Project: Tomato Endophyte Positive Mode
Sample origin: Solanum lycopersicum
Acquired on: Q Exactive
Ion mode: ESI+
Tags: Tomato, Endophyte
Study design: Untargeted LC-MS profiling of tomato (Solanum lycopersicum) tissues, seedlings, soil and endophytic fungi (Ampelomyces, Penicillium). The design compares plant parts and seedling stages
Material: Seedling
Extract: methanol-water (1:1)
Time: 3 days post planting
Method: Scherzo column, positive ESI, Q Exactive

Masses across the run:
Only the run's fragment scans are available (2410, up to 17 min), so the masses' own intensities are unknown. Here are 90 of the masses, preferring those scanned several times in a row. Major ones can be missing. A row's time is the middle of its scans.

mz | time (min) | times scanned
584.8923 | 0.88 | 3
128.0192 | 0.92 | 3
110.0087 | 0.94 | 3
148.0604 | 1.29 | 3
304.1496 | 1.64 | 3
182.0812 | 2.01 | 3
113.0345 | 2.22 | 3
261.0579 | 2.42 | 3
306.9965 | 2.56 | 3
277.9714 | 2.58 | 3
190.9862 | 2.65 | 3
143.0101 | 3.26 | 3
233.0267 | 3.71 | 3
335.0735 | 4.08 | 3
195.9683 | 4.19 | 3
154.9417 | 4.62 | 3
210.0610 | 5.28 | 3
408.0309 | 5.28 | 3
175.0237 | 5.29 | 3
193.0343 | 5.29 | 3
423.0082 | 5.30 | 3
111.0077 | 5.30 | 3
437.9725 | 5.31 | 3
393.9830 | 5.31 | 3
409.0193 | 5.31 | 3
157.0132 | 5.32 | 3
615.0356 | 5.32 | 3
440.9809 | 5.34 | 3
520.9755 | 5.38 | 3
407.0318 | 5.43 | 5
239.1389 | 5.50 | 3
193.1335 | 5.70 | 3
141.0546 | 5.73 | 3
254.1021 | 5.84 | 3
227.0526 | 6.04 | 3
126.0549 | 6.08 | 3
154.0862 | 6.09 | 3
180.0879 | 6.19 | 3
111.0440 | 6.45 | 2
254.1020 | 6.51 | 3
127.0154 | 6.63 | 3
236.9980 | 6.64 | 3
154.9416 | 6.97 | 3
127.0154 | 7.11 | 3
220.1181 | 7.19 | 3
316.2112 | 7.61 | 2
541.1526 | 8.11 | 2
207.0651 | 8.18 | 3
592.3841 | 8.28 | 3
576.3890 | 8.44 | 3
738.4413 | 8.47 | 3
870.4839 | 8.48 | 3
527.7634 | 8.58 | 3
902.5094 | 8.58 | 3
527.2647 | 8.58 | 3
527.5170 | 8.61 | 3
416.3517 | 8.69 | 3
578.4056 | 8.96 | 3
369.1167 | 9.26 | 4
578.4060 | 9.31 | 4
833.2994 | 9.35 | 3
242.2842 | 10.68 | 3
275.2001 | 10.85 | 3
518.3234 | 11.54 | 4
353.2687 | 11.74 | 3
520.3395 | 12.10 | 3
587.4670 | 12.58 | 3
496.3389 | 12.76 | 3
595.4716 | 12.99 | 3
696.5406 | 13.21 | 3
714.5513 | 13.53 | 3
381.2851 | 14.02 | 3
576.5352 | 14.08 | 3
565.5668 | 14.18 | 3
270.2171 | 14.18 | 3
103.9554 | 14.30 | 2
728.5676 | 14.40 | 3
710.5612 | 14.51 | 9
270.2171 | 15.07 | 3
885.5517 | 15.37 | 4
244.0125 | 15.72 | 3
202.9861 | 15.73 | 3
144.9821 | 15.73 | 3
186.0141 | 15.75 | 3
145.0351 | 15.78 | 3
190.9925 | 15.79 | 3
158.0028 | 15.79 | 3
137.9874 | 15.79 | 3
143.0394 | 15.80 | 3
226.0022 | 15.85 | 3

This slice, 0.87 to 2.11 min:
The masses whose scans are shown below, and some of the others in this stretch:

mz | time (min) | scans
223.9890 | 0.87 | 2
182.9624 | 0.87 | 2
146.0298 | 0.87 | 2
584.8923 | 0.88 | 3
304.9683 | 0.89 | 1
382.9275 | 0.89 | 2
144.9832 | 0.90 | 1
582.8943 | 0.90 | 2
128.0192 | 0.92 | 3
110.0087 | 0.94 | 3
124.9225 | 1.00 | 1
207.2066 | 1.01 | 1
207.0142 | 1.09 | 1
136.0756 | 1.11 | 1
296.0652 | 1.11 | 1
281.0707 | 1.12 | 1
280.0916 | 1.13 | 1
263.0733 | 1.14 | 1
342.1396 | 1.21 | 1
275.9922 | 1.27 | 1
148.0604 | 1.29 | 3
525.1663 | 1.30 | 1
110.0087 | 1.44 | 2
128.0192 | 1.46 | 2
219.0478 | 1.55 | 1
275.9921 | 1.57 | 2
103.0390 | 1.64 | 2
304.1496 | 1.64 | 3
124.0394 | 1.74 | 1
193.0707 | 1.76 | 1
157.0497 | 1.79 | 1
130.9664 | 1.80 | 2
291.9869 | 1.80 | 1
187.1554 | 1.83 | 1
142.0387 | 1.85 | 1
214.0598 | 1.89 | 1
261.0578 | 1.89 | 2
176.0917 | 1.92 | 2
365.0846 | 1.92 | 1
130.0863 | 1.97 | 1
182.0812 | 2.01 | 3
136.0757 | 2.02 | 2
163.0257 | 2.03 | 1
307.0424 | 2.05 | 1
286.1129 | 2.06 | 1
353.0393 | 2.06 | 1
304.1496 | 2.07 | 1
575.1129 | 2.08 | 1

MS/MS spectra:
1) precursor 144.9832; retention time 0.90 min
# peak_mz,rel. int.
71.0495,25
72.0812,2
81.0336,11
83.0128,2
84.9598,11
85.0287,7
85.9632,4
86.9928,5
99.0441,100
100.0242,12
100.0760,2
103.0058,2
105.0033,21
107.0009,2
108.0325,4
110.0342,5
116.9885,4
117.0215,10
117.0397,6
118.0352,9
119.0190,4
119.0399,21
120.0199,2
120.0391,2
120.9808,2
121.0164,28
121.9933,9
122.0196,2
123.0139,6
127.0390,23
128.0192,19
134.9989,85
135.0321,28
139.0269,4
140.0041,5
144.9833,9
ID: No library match. No formula scored well.

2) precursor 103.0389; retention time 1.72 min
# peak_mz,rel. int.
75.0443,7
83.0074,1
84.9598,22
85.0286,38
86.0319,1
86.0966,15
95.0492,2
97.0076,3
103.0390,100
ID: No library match. No formula scored well. Losses from the precursor: H2O to 85.0286, CO to 75.0443. Fragments with one fitting formula: 85.0286 C4H5O2+, 75.0443 C3H7O2+.

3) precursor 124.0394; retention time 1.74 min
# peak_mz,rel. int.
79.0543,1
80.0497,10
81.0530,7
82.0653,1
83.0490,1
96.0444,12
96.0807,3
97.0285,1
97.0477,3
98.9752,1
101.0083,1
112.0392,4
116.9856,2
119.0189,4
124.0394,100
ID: C6H6NO2+; most likely C6H5NO2 as [M+H]+. No structure assigned. Class: Pyridines and derivatives.
Chance of each structure for C6H5NO2 [M+H]+: 0.11 nicotinic acid, O=C(O)c1cccnc1; 0.03 1H-azepine-2,3-dione, O=c1cccc[nH]c1=O; 0.86 other
Assigned peaks: 124.0394 precursor; 97.0285 C5H5O2+ loss of HCN; 96.0444 C5H6NO+ loss of CO; 80.0497 C5H6N+ loss of CO2

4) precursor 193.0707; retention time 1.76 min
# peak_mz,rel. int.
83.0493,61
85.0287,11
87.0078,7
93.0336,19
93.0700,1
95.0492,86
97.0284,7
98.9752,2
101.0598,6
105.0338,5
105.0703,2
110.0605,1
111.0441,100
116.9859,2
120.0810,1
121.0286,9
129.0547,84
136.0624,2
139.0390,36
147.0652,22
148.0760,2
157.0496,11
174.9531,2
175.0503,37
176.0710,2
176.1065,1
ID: Level 2: Quinic acid | C7H12O6 | [M+H]+ | O=C(O)C1(O)CC(O)C(O)C(O)C1.
Assigned peaks: 157.0496 C7H9O4+ loss of 2 H2O; 147.0652 C6H11O4+ loss of CH2O2; 139.0390 C7H7O3+ loss of 3 H2O; 129.0547 C6H9O3+ loss of CH2O2 + H2O; 121.0286 C7H5O2+; 111.0441 C6H7O2+; 101.0598 C5H9O2+ loss of C2H4O4; 97.0284 C5H5O2+; 95.0492 C6H7O+; 93.0336 C6H5O+; 87.0078 C3H3O3+; 85.0287 C4H5O2+; 83.0493 C5H7O+

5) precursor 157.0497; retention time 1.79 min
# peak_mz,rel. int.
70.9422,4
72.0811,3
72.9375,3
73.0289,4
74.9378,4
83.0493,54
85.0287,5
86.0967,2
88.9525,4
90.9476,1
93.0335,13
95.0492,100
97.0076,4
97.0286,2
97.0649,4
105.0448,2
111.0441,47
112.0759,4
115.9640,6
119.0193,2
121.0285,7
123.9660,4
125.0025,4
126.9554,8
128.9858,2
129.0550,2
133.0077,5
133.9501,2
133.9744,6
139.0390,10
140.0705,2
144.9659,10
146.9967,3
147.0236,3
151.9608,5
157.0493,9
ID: Comes out with scan 4, and together they fit one molecule, C7H12O6, as [M+H]+ there and [M+H-2H2O]+ here. The ion is then C7H9O4+.
Chance of each structure: 0.18 shikimic acid, O=C(O)C1=CC(O)C(O)C(O)C1 as [M+H-H2O]+; 0.08 1,4-dihydroxy-6-oxabicyclo[3.2.1]oct-2-en-7-one, O=C1OC2CC1(O)C=CC2O as [M+H]+; 0.06 3-hydroxy-4,8-dioxatricyclo[4.2.1.03,7]nonan-5-one, O=C1OC2(O)CC3CC1C2O3 as [M+H]+; 0.06 5-hydroxy-3,7-dioxatricyclo[4.2.1.02,4]nonan-8-one, O=C1OC2CC1C1OC1C2O as [M+H]+; 0.05 Doederleinic acid, O=C(O)C1=CC(O)C2OC2C1 as [M+H]+; 0.57 other
Assigned peaks: 157.0493 precursor; 139.0390 C7H7O3+ loss of H2O; 121.0285 C7H5O2+ loss of 2 H2O; 111.0441 C6H7O2+ loss of CH2O2; 95.0492 C6H7O+ loss of CH2O3; 93.0335 C6H5O+ loss of CH2O2 + H2O; 85.0287 C4H5O2+ loss of C3H4O2; 83.0493 C5H7O+ loss of C2H2O3

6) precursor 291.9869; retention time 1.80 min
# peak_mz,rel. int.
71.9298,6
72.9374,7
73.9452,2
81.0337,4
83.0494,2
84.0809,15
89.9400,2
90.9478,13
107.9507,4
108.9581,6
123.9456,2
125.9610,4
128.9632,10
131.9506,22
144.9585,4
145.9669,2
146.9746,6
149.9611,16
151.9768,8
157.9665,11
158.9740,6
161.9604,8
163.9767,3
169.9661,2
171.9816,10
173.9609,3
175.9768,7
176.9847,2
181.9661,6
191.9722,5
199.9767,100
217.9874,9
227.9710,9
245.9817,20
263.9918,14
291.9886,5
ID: Likely inorganic or metal-containing ion.

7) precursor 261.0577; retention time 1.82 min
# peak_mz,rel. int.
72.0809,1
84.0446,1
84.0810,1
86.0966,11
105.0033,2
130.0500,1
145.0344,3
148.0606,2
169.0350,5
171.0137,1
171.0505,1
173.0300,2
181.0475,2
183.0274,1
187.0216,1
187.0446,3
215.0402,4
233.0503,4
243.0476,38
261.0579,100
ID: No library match. No formula scored well. Losses from the precursor: H2O to 243.0476.

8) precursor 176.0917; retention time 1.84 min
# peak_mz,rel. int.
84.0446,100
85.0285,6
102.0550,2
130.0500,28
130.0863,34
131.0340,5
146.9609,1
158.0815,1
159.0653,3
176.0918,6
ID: Likely Poly(gamma-ethyl L-glutamate), CCOC(=O)CCC(N)C(=O)O (C7H13NO4, [M+H]+).
Chance of each structure for C7H13NO4 [M+H]+: 0.77 Poly(gamma-ethyl L-glutamate), CCOC(=O)CCC(N)C(=O)O; 0.23 other
Assigned peaks: 176.0918 precursor; 131.0340 C5H7O4+ loss of C2H7N; 130.0863 C6H12NO2+ loss of CH2O2; 130.0500 C5H8NO3+ loss of C2H6O; 85.0285 C4H5O2+ loss of C3H9NO2; 84.0446 C4H6NO+ loss of C3H8O3

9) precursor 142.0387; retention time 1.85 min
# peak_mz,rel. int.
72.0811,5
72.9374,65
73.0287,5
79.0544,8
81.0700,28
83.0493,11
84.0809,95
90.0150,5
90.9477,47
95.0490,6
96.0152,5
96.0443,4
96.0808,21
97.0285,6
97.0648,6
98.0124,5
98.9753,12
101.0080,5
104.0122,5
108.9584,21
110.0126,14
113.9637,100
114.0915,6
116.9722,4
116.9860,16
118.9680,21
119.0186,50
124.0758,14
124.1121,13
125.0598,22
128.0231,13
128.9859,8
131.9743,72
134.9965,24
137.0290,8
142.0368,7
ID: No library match. No formula scored well. Losses from the precursor: CH4O to 110.0126. Fragments with one fitting formula: 97.0285 C5H5O2+, 79.0544 C6H7+.

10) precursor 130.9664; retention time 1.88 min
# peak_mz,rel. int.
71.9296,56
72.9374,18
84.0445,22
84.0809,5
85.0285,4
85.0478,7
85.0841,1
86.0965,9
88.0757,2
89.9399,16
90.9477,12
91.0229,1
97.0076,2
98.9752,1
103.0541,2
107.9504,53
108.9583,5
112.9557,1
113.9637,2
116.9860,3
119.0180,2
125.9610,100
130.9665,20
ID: Likely inorganic or metal-containing ion.

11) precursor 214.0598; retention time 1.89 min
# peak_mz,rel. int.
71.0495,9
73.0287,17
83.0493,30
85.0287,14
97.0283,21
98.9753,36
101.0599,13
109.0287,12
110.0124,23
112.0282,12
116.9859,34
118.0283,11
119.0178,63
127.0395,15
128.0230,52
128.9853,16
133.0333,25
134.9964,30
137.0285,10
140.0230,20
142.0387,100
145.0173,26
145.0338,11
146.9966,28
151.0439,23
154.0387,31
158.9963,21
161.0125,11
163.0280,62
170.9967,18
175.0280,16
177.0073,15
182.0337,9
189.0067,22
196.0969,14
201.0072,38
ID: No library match. No formula scored well. Losses from the precursor: C2H4O2 to 154.0387. Fragments with one fitting formula: 109.0287 C6H5O2+, 97.0283 C5H5O2+, 85.0287 C4H5O2+, 83.0493 C5H7O+, 73.0287 C3H5O2+, 71.0495 C4H7O+.

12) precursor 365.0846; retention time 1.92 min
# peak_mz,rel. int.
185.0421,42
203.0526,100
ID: Tentatively Caffeic acid hexoside, O=C(C=Cc1ccc(O)c(O)c1)OC1OC(CO)C(O)C(O)C1O or a related isomer (C15H18O9, [M+Na]+).
Chance of each structure for C15H18O9 [M+Na]+: 0.22 Caffeic acid hexoside, O=C(C=Cc1ccc(O)c(O)c1)OC1OC(CO)C(O)C(O)C1O; 0.78 other
Assigned peaks: 203.0526 C6H12NaO6+; 185.0421 C6H10NaO5+

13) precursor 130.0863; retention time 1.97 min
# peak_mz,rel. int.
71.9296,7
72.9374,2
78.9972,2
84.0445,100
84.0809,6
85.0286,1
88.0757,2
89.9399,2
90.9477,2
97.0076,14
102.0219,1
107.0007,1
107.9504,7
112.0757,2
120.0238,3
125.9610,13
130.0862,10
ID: C6H12NO2+; most likely C6H11NO2 as [M+H]+. No structure assigned. This scan alone may not settle the call.
Assigned peaks: 130.0862 precursor; 84.0809 C5H10N+ loss of CH2O2; 84.0445 C4H6NO+ loss of C2H6O

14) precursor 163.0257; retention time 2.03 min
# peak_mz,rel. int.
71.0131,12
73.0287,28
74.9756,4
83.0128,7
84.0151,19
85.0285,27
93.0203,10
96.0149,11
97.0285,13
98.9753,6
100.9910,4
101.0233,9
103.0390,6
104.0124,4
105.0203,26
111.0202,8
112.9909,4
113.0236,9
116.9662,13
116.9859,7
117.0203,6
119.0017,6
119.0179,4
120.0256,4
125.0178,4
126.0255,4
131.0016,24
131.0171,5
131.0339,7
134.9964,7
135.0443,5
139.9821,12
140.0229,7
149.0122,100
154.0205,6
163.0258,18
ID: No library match. No formula scored well. Fragments with one fitting formula: 113.0236 C5H5O3+, 103.0390 C4H7O3+, 101.0233 C4H5O3+, 97.0285 C5H5O2+, 85.0285 C4H5O2+, 83.0128 C4H3O2+, 73.0287 C3H5O2+, 71.0131 C3H3O2+.

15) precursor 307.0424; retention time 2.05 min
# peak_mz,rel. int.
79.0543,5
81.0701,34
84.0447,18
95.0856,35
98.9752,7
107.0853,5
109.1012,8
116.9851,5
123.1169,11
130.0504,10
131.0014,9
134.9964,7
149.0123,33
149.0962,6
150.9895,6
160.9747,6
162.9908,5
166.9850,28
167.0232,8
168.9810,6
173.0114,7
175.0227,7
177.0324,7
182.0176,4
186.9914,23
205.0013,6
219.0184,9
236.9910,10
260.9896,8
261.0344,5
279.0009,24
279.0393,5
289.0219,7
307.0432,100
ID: The ion is C9H16KO9+. Another ion of the same compound would help confirm this.

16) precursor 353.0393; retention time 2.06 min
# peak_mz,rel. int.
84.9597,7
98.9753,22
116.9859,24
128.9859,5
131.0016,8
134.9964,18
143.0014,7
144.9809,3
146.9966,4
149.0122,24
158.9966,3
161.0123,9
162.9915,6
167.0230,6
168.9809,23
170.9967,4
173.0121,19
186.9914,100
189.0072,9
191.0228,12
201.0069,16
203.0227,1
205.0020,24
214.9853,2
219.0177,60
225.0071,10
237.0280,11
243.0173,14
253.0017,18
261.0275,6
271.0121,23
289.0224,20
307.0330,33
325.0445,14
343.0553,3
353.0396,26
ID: Likely metal adduct ion.

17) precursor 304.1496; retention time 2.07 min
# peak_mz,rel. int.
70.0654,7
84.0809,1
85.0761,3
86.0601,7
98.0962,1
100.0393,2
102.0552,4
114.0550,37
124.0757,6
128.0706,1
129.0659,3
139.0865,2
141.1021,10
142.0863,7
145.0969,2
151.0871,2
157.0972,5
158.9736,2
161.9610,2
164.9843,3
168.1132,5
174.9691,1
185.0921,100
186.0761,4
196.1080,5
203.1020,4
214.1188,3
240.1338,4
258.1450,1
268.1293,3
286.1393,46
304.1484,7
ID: Likely Nicotianamine, NC(CCNC(CCN1CCC1C(=O)O)C(=O)O)C(=O)O (C12H21N3O6, [M+H]+).
Chance of each structure for C12H21N3O6 [M+H]+: 0.75 Nicotianamine, NC(CCNC(CCN1CCC1C(=O)O)C(=O)O)C(=O)O; 0.25 other
Assigned peaks: 304.1484 precursor; 286.1393 C12H20N3O5+ loss of H2O; 240.1338 C11H18N3O3+ loss of CH2O2 + H2O; 196.1080 C9H14N3O2+; 186.0761 C8H12NO4+ (piece *C(CCN1CCC1C(=O)O)C(=O)O); 185.0921 C8H13N2O3+; 168.1132 C8H14N3O+; 157.0972 C7H13N2O2+; 142.0863 C7H12NO2+; 141.1021 C7H13N2O+; 124.0757 C7H10NO+; 114.0550 C5H8NO2+ (piece *CN1CCC1C(=O)O); 86.0601 C4H8NO+; 70.0654 C4H8N+

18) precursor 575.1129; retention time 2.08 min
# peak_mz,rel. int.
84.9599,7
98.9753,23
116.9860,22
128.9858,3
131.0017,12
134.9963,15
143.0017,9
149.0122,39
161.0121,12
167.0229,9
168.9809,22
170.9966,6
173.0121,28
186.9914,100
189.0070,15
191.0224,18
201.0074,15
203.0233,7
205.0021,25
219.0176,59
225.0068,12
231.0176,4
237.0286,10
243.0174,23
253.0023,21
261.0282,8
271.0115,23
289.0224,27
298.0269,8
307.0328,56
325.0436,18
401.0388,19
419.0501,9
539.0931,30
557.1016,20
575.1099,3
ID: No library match. No formula scored well. Losses from the precursor: H2O to 557.1016, 2 H2O to 539.0931.

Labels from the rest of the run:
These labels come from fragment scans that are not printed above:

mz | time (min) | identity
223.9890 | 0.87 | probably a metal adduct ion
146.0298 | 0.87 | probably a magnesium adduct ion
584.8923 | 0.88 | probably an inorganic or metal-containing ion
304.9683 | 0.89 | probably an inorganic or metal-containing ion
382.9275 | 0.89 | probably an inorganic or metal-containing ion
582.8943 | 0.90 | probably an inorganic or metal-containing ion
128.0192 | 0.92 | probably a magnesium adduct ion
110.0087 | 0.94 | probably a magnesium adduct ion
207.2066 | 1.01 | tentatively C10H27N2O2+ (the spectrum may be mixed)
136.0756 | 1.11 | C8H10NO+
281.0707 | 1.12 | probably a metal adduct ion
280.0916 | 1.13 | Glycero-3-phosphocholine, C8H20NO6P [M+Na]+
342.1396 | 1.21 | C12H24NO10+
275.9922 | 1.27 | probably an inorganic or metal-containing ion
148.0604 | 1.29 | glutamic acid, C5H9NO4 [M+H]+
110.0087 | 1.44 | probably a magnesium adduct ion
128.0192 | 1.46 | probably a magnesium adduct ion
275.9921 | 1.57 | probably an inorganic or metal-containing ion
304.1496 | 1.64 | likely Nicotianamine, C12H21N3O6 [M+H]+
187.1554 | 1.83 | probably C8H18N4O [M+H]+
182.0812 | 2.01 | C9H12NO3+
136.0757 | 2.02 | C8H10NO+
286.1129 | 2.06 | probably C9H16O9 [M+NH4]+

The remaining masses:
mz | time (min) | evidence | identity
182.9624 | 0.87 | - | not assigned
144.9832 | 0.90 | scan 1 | not assigned
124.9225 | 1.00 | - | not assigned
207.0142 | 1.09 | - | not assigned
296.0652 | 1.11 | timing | probably [M+K]+ of the molecule that gives 280.0916 (Glycero-3-phosphocholine)
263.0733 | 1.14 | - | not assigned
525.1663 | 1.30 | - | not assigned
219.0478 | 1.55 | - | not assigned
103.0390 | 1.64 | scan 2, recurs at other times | not assigned (perhaps background, or a peak's tail)
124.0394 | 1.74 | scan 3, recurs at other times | probably C6H5NO2 [M+H]+ (perhaps background, or a peak's tail)
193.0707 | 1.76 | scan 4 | putatively Quinic acid, C7H12O6 [M+H]+
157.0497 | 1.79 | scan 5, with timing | probably [M+H-2H2O]+ of the molecule that gives 193.0707 (putatively Quinic acid)
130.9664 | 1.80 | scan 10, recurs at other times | probably an inorganic or metal-containing ion (perhaps background, or a peak's tail)
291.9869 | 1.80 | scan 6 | probably an inorganic or metal-containing ion
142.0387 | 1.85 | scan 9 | not assigned
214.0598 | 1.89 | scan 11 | not assigned
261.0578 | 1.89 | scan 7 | not assigned
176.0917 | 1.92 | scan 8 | likely Poly(gamma-ethyl L-glutamate), C7H13NO4 [M+H]+
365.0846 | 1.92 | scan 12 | tentatively Caffeic acid hexoside or an isomer, C15H18O9 [M+Na]+
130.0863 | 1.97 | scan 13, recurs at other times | probably C6H11NO2 [M+H]+ (perhaps background, or a peak's tail)
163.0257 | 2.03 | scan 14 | not assigned
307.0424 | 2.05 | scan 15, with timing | probably [M+K]+ of the molecule that gives 286.1129 (C9H16O9)
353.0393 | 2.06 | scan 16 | probably a metal adduct ion
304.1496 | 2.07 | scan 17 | likely Nicotianamine, C12H21N3O6 [M+H]+
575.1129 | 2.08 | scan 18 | not assigned

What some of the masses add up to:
- At 1.13 min, 2 masses probably come from one molecule, Glycero-3-phosphocholine (C8H20NO6P): 280.0916 [M+Na]+ and 296.0652 [M+K]+.
- At 1.76 min, 2 masses probably come from one molecule, putatively Quinic acid (C7H12O6): 193.0707 [M+H]+ and 157.0497 [M+H-2H2O]+.
- At 2.06 min, 2 masses probably come from one molecule, C9H16O9: 286.1129 [M+NH4]+ and 307.0424 [M+K]+.